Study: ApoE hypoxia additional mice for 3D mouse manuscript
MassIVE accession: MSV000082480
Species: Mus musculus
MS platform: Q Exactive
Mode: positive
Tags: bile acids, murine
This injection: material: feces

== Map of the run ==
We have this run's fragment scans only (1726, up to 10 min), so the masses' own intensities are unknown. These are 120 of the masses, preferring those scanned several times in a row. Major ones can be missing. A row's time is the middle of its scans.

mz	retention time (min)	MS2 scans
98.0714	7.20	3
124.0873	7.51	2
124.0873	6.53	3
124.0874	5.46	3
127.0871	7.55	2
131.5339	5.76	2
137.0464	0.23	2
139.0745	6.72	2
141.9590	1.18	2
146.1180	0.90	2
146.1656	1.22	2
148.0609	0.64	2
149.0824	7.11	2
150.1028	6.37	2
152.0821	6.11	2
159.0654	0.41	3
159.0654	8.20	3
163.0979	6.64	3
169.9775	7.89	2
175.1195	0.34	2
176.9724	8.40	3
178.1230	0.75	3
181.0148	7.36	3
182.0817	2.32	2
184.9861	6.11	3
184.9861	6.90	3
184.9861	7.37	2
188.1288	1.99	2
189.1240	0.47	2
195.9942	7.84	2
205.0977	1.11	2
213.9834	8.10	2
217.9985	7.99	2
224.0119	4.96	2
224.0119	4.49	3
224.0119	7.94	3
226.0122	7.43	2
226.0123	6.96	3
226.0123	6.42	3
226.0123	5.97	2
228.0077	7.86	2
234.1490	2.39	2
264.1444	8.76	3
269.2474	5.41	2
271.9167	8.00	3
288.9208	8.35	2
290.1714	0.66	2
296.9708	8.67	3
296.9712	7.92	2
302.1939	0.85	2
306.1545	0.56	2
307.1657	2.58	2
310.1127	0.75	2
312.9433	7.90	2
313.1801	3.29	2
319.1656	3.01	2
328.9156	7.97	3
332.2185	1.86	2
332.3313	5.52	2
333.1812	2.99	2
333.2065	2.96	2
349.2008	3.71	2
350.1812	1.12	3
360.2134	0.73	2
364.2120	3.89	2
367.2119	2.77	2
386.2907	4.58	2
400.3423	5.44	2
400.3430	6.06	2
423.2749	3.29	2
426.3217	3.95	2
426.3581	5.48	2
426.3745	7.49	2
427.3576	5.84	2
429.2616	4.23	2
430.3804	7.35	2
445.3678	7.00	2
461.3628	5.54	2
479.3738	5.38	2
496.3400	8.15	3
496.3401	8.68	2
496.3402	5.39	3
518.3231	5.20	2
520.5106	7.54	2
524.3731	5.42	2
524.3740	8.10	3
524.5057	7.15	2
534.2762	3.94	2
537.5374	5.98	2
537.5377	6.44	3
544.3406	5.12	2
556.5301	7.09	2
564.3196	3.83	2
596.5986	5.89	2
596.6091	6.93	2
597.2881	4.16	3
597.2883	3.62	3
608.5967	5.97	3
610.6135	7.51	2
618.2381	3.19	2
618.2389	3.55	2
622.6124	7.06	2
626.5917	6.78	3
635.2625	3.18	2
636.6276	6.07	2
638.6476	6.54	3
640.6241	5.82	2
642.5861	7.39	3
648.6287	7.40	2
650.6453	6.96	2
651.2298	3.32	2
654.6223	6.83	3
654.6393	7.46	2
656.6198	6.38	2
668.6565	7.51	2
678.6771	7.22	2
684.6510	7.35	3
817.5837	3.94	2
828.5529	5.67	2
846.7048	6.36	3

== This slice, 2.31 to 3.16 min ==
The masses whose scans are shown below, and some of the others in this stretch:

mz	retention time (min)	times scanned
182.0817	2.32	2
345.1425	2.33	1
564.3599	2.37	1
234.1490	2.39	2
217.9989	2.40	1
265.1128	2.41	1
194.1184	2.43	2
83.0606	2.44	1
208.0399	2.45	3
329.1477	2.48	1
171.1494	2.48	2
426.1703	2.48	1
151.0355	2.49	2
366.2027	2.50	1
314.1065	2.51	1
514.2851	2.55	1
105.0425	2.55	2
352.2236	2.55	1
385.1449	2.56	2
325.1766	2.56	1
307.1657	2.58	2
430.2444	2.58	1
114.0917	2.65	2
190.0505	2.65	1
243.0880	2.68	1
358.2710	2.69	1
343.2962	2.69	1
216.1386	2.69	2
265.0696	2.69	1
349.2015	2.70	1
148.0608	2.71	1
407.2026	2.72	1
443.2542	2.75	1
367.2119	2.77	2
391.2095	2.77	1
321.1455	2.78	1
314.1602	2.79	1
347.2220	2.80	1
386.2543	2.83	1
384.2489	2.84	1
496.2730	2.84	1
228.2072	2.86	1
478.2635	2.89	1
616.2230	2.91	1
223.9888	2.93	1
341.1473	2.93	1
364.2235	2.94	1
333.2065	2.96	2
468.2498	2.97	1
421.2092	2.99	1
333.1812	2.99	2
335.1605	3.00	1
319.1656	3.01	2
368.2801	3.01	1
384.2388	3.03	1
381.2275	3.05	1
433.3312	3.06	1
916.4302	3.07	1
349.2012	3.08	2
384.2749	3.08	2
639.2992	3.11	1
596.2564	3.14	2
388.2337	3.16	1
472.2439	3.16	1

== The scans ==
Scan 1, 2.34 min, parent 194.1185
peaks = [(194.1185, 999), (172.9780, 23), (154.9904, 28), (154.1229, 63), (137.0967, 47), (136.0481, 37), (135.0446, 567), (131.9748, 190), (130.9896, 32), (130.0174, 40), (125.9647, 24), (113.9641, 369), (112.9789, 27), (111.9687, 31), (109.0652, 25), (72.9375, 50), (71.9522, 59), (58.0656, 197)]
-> Ion C11H16NO2+, likely [M+H]+ of C11H15NO2; structure open.
Peak assignments: 58.0656 = C3H8N+ (C8H8O2 lost) | 109.0652 = C7H9O+ (C4H7NO lost) | 135.0446 = C8H7O2+ (C3H9N lost) | 137.0967 = C9H13O+ (C2H3NO lost) | 194.1185 = C11H16NO2+ precursor

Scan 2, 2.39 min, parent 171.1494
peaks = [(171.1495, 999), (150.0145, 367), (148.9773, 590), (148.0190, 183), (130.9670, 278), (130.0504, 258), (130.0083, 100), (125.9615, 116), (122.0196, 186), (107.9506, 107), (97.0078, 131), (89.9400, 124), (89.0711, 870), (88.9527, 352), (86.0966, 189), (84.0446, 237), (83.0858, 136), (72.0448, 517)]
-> [M+H]+ of C9H18N2O; a weak lead is 3-Cyclohexyl-1,1-dimethylurea, CN(C)C(=O)NC1CCCCC1 or something close to it.

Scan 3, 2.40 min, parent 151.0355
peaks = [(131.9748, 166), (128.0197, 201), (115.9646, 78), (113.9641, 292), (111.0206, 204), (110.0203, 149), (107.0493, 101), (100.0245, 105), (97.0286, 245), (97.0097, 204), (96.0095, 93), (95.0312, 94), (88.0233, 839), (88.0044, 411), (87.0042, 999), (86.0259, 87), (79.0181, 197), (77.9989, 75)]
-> Likely magnesium adduct ion: MgC5H7N2O2+.

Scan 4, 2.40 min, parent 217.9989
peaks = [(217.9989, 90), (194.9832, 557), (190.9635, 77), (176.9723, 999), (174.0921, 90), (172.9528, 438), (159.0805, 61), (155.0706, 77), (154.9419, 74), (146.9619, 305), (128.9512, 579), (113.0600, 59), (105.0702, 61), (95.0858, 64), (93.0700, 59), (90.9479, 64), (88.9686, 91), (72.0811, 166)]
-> Likely inorganic or metal-containing ion.

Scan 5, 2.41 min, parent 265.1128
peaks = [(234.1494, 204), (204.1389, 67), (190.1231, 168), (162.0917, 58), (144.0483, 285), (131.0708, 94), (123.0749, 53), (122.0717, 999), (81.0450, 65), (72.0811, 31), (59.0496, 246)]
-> Best ion formula, uncertain: C12H17N4OS+. Class: Diazines.
Peak assignments: 59.0496 = C3H7O+ | 81.0450 = C4H5N2+ (C8H12N2OS lost) | 122.0717 = C6H8N3+ (C6H9NOS lost) | 144.0483 = C6H10NOS+ (C6H7N3 lost) | 162.0917 = C10H12NO+ (C2H5N3S lost)

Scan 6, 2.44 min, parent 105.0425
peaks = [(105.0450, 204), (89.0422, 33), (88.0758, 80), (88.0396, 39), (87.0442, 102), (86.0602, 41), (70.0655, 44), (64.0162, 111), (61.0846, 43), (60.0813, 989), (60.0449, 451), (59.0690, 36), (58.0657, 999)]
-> The ion is C4H6N2Na+. This ion alone may not settle the call.

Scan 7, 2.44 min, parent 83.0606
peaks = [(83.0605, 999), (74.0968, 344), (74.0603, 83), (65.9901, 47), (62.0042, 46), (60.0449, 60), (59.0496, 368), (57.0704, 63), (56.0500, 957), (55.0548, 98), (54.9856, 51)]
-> Tentatively Fomepizole, Cc1cn[nH]c1 (C4H6N2, [M+H]+). Class: Azoles.
Peak assignments: 56.0500 = C3H6N+ (HCN lost) | 83.0605 = C4H7N2+ precursor
Ranked candidates for C4H6N2 [M+H]+: 62% Fomepizole, Cc1cn[nH]c1 | 6% 4-methylimidazole, Cc1cnc[nH]1 | 32% none of these

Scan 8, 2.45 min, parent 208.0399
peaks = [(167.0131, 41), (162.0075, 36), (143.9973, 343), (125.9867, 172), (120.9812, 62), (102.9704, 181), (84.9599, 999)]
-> Likely calcium adduct ion: CaC7H10N3O2+.

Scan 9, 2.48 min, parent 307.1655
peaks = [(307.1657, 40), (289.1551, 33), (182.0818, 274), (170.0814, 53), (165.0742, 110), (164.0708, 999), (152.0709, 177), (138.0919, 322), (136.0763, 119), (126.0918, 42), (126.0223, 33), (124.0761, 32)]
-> The ion is C16H23N2O4+.
Peak assignments: 126.0918 = C7H12NO+ (C9H11NO3 lost) | 136.0763 = C8H10NO+ (C8H13NO3 lost) | 138.0919 = C8H12NO+ (C8H11NO3 lost) | 152.0709 = C8H10NO2+ (C8H13NO2 lost) | 164.0708 = C9H10NO2+ (C7H13NO2 lost) | 170.0814 = C8H12NO3+ (C8H11NO lost) | 182.0818 = C9H12NO3+ (C7H11NO lost) | 307.1657 = C16H23N2O4+ precursor

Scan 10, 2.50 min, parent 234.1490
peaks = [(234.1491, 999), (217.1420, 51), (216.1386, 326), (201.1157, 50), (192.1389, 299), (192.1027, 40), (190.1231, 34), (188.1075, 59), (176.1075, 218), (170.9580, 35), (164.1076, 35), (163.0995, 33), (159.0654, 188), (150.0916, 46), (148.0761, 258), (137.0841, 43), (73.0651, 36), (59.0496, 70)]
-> The ion is C14H20NO2+.
Peak assignments: 59.0496 = C3H7O+ (C11H13NO lost) | 73.0651 = C4H9O+ (C10H11NO lost) | 137.0841 = C8H11NO+• | 148.0761 = C9H10NO+ (C5H10O lost) | 150.0916 = C9H12NO+ (C5H8O lost) | 163.0995 = C10H13NO+• | 164.1076 = C10H14NO+ (C4H6O lost) | 176.1075 = C11H14NO+ (C3H6O lost) | 188.1075 = C12H14NO+ (C2H6O lost) | 190.1231 = C12H16NO+ (C2H4O lost) | 192.1027 = C11H14NO2+ (C3H6 lost) | 192.1389 = C12H18NO+ (C2H2O lost) | 201.1157 = C13H15NO+• | 216.1386 = C14H18NO+ (H2O lost) | 234.1491 = C14H20NO2+ precursor

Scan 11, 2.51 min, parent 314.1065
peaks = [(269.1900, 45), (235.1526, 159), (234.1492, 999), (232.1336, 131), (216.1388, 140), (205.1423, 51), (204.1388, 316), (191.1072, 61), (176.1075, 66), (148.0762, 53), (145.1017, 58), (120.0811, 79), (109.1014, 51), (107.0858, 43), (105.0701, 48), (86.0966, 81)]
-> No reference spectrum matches. Formula candidates: C14H20NO5S+, score 0.32. Neutral losses: SO3 to 234.1492. By mass alone: 145.1017 C11H13+, 120.0811 C8H10N+, 109.1014 C8H13+, 86.0966 C5H12N+.

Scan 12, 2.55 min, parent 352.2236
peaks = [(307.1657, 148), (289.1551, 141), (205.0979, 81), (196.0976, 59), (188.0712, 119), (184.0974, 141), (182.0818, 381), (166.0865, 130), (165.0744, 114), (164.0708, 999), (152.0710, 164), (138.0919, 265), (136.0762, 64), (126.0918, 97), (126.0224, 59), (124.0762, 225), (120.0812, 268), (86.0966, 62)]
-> Best ion formula, uncertain: C18H30N3O4+.
Peak assignments: 86.0966 = C5H12N+ | 120.0812 = C8H10N+ | 124.0762 = C7H10NO+ | 126.0918 = C7H12NO+ | 136.0762 = C8H10NO+ | 138.0919 = C8H12NO+ | 152.0710 = C8H10NO2+ | 164.0708 = C9H10NO2+ (C9H20N2O2 lost) | 166.0865 = C9H12NO2+ (C9H18N2O2 lost) | 182.0818 = C9H12NO3+ (C9H18N2O lost) | 184.0974 = C9H14NO3+ (C9H16N2O lost) | 188.0712 = C11H10NO2+ | 196.0976 = C10H14NO3+ (C8H16N2O lost) | 205.0979 = C11H13N2O2+ (C7H17NO2 lost) | 289.1551 = C16H21N2O3+ | 307.1657 = C16H23N2O4+ (C2H7N lost)

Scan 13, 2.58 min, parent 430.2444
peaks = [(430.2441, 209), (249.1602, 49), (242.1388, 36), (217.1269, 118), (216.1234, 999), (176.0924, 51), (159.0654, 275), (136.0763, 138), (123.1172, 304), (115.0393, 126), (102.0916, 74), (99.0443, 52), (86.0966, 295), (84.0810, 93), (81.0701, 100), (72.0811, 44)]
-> [M+H]+ of C21H35NO8, probably COC(=O)CCC(=O)OCCN1C(C)(C)CC(OC(=O)CCC(=O)OC)CC1(C)C. Class: Carboxylic acids and derivatives.
Peak assignments: 72.0811 = C4H10N+ | 81.0701 = C6H9+ | 84.0810 = C5H10N+ tetrahydropyridinium (piperidine type) | 86.0966 = C5H12N+ | 99.0443 = C5H7O2+ | 102.0916 = C5H12NO+ | 115.0393 = C5H7O3+ | 123.1172 = C9H15+ | 136.0763 = C8H10NO+ | 159.0654 = C7H11O4+ | 176.0924 = C7H14NO4+ | 216.1234 = C10H18NO4+ | 430.2441 = C21H36NO8+ precursor
Ranked candidates for C21H35NO8 [M+H]+: 76% COC(=O)CCC(=O)OCCN1C(C)(C)CC(OC(=O)CCC(=O)OC)CC1(C)C | 24% none of these

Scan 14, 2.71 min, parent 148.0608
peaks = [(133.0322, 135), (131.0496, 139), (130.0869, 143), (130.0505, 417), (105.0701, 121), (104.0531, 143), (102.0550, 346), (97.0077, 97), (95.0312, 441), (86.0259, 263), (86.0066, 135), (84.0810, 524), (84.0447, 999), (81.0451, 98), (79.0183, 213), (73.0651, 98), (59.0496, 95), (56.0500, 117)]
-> Best structure, with high confidence: glutamic acid, NC(CCC(=O)O)C(=O)O (C5H9NO4, [M+H]+).

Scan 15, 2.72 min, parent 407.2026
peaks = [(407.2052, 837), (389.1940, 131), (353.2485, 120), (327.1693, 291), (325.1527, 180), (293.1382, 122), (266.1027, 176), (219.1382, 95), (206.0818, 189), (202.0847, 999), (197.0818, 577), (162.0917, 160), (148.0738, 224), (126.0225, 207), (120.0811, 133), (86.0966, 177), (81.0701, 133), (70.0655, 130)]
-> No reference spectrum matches. Formula candidates: C17H31N2O9+, score 0.71. If right, neutral C17H30N2O9, [M+H]+. Under C17H31N2O9+: fragments: 389.1940 C17H29N2O8+, 293.1382 C16H21O5+, 219.1382 C14H19O2+, 206.0818 C11H12NO3+, 197.0818 C10H13O4+, 162.0917 C10H12NO+, 120.0811 C8H10N+, 86.0966 C5H12N+, 81.0701 C6H9+, 70.0655 C4H8N+.

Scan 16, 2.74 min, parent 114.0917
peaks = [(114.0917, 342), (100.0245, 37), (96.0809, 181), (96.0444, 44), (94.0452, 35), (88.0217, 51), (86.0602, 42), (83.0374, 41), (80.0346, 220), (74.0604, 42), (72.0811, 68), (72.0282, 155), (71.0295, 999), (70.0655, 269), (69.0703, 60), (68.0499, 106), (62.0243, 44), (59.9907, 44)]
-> Ion C6H12NO+, likely [M+H]+ of C6H11NO; structure open. Some main peaks are unassigned, so the spectrum may be mixed.

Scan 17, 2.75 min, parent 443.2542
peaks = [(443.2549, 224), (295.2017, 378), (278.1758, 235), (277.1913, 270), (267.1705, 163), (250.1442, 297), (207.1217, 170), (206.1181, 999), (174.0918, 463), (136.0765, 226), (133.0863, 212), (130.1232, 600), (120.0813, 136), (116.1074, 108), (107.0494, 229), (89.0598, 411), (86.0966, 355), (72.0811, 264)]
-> Ion C25H35N2O5+, likely [M+H]+ of C25H34N2O5; structure open.
Peak assignments: 72.0811 = C4H10N+ | 86.0966 = C5H12N+ | 107.0494 = C7H7O+ | 116.1074 = C6H14NO+ | 120.0813 = C8H10N+ | 130.1232 = C7H16NO+ | 136.0765 = C8H10NO+ | 174.0918 = C11H12NO+ | 206.1181 = C12H16NO2+ | 250.1442 = C14H20NO3+ (C11H15NO2 lost) | 267.1705 = C14H23N2O3+ (C11H12O2 lost) | 277.1913 = C16H25N2O2+ (C9H10O3 lost) | 278.1758 = C16H24NO3+ (C9H11NO2 lost) | 295.2017 = C16H27N2O3+ (C9H8O2 lost) | 443.2549 = C25H35N2O5+ precursor
Ranked candidates for C25H34N2O5 [M+H]+: 18% O=C(CCc1ccc(O)cc1)NCCCN(CCCCO)C(=O)CCc1ccc(O)cc1 (in silico) | 82% none of these

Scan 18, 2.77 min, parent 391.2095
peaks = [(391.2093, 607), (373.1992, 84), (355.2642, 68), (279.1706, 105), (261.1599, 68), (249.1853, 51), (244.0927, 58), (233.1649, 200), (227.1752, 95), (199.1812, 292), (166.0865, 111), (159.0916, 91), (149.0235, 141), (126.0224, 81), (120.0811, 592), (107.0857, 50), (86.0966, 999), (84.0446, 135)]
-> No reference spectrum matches. Formula candidates: C18H27N6O4+, score 0.47; C17H31N2O8+, score 0.11. By mass alone: 159.0916 C10H11N2+, 120.0811 C8H10N+, 107.0857 C8H11+, 86.0966 C5H12N+, 84.0446 C4H6NO+. Possible markers: 120.0811 (phenylalanine immonium), 86.0966 (leucine or isoleucine immonium).

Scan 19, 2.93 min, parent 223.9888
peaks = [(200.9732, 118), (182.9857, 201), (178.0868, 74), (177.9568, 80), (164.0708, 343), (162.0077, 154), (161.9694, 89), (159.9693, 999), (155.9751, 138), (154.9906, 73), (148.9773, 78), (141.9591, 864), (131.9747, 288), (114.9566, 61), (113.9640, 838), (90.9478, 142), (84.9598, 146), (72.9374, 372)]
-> Likely inorganic or metal-containing ion.

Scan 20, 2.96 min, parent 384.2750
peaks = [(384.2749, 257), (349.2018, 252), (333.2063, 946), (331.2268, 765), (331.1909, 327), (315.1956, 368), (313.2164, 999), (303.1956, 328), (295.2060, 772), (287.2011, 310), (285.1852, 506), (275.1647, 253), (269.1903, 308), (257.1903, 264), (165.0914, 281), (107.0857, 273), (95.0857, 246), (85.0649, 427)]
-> Ion C21H38NO5+, likely [M+NH4]+ of C21H34O5; structure open.
Peak assignments: 85.0649 = C5H9O+ | 95.0857 = C7H11+ | 107.0857 = C8H11+ | 165.0914 = C10H13O2+ | 257.1903 = C18H25O+ | 269.1903 = C19H25O+ | 285.1852 = C19H25O2+ | 287.2011 = C19H27O2+ | 295.2060 = C21H27O+ | 303.1956 = C19H27O3+ | 313.2164 = C21H29O2+ | 331.2268 = C21H31O3+ (2 H2O + NH3 lost) | 384.2749 = C21H38NO5+ precursor

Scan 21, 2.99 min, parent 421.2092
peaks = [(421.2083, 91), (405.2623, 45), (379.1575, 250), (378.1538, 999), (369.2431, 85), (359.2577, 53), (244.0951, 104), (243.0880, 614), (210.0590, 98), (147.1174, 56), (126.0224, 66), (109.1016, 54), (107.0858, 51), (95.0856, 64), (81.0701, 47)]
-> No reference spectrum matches. Formula: undetermined. By mass alone: 147.1174 C11H15+, 109.1016 C8H13+, 107.0858 C8H11+, 95.0856 C7H11+.

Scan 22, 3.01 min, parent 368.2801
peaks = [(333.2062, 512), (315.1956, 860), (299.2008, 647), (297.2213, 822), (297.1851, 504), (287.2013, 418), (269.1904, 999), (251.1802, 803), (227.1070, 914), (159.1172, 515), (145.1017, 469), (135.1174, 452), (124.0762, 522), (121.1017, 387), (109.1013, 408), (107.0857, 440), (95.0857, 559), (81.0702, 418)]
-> Best ion formula, uncertain: C21H38NO4+. Class: Steroids and steroid derivatives.
Peak assignments: 81.0702 = C6H9+ | 95.0857 = C7H11+ | 107.0857 = C8H11+ | 109.1013 = C8H13+ | 121.1017 = C9H13+ | 124.0762 = C7H10NO+ | 135.1174 = C10H15+ | 145.1017 = C11H13+ | 159.1172 = C12H15+ | 251.1802 = C19H23+ | 269.1904 = C19H25O+ | 287.2013 = C19H27O2+ | 297.2213 = C21H29O+

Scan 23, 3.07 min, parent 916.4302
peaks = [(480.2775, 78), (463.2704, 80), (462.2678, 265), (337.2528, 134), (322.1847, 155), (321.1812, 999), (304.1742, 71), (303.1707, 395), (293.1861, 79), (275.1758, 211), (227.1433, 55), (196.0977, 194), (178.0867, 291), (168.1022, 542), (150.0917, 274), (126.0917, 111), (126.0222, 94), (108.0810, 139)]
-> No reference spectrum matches. Formula: undetermined. By mass alone: 150.0917 C9H12NO+, 126.0917 C7H12NO+, 108.0810 C7H10N+.

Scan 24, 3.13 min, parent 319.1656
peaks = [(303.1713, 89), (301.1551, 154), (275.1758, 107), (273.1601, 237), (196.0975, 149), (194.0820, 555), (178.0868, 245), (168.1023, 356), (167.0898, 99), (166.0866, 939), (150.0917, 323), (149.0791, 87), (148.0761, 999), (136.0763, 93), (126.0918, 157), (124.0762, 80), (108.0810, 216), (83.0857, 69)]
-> Ion C17H23N2O4+, likely [M+H]+ of C17H22N2O4; structure open.
Peak assignments: 83.0857 = C6H11+ | 108.0810 = C7H10N+ | 124.0762 = C7H10NO+ (C10H13NO3 lost) | 126.0918 = C7H12NO+ (C10H11NO3 lost) | 136.0763 = C8H10NO+ (C9H13NO3 lost) | 148.0761 = C9H10NO+ (C8H13NO3 lost) | 150.0917 = C9H12NO+ (C8H11NO3 lost) | 166.0866 = C9H12NO2+ (C8H11NO2 lost) | 168.1023 = C9H14NO2+ (C8H9NO2 lost) | 178.0868 = C10H12NO2+ (C7H11NO2 lost) | 194.0820 = C10H12NO3+ (C7H11NO lost) | 196.0975 = C10H14NO3+ (C7H9NO lost) | 273.1601 = C16H21N2O2+ (CH2O2 lost) | 275.1758 = C16H23N2O2+ (CO2 lost) | 301.1551 = C17H21N2O3+ (H2O lost)

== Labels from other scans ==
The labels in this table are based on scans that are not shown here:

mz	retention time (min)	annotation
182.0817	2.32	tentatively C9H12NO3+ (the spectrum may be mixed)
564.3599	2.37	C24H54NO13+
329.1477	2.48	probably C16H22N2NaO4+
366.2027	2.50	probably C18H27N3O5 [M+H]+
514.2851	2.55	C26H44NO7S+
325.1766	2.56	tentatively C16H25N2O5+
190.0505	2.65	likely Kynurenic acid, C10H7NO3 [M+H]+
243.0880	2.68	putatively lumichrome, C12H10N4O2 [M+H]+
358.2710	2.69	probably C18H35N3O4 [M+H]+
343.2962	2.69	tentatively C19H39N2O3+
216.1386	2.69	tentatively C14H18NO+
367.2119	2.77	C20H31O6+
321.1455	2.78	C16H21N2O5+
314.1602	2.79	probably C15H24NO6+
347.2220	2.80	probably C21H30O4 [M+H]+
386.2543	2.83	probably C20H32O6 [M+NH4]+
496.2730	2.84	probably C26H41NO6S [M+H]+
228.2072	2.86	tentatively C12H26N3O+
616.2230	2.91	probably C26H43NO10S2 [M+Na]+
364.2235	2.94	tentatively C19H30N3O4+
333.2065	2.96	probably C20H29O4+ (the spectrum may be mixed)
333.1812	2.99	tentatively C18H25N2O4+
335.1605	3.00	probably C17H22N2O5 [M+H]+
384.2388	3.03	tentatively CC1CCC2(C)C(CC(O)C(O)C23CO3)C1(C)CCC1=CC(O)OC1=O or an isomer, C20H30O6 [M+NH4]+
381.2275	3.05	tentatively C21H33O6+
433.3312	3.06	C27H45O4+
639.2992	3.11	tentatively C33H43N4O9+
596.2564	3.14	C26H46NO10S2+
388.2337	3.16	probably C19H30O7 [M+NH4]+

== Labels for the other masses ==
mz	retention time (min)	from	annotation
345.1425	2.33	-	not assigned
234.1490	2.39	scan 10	C14H20NO2+
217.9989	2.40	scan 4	probably an inorganic or metal-containing ion
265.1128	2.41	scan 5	tentatively C12H17N4OS+
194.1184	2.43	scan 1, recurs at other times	probably C11H15NO2 [M+H]+ (perhaps background, or a peak's tail)
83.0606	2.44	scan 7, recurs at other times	tentatively Fomepizole, C4H6N2 [M+H]+ (perhaps background, or a peak's tail)
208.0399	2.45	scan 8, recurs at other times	probably a calcium adduct ion (perhaps background, or a peak's tail)
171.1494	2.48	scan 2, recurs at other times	tentatively 3-Cyclohexyl-1,1-dimethylurea or an isomer, C9H18N2O [M+H]+ (perhaps background, or a peak's tail)
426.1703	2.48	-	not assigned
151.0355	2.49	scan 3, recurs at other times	probably a magnesium adduct ion (perhaps background, or a peak's tail)
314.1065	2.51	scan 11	not assigned
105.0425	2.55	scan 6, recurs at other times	probably C4H6N2Na+ (perhaps background, or a peak's tail)
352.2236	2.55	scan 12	tentatively C18H30N3O4+
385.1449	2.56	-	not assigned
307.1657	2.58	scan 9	C16H23N2O4+
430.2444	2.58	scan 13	likely COC(=O)CCC(=O)OCCN1C(C)(C)CC(OC(=O)CCC(=O)OC)CC1(C)C, C21H35NO8 [M+H]+, usually a lab contaminant
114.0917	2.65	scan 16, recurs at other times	probably C6H11NO [M+H]+ (the spectrum may be mixed) (perhaps background, or a peak's tail)
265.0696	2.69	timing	probably [M+Na]+ of the molecule that gives 243.0880 (putatively lumichrome)
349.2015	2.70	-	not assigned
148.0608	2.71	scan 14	likely glutamic acid, C5H9NO4 [M+H]+
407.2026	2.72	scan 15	not assigned
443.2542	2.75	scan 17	probably C25H34N2O5 [M+H]+
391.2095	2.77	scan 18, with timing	probably [M+Na]+ of the molecule that gives 386.2543 (C20H32O6)
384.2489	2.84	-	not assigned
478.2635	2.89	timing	probably [M+H-H2O]+ of the molecule that gives 496.2730 (C26H41NO6S)
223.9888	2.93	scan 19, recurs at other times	probably an inorganic or metal-containing ion (perhaps background, or a peak's tail)
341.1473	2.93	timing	probably [M+Na]+ of the molecule that gives 319.1656 (C17H22N2O4)
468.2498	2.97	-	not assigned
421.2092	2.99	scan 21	not assigned
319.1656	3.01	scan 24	probably C17H22N2O4 [M+H]+
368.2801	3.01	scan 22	tentatively C21H38NO4+
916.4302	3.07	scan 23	not assigned
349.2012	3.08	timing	probably [M+H-H2O]+ of the molecule that gives 384.2388 (C20H30O6)
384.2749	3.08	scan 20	probably C21H34O5 [M+NH4]+
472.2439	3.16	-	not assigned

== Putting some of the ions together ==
- At 2.68 min, 2 masses probably come from one molecule, putatively lumichrome (C12H10N4O2): 243.0880 [M+H]+ and 265.0696 [M+Na]+.
- At 2.83 min, 2 masses probably come from one molecule, C20H32O6: 386.2543 [M+NH4]+ and 391.2095 [M+Na]+.
- At 2.84 min, 2 masses probably come from one molecule, C26H41NO6S: 496.2730 [M+H]+ and 478.2635 [M+H-H2O]+.
- At 3.01 min, 2 masses probably come from one molecule, C17H22N2O4: 319.1656 [M+H]+ and 341.1473 [M+Na]+.
- At 3.03 min, 2 masses probably come from one molecule, tentatively CC1CCC2(C)C(CC(O)C(O)C23CO3)C1(C)CCC1=CC(O)OC1=O or an isomer (C20H30O6): 384.2388 [M+NH4]+ and 349.2012 [M+H-H2O]+.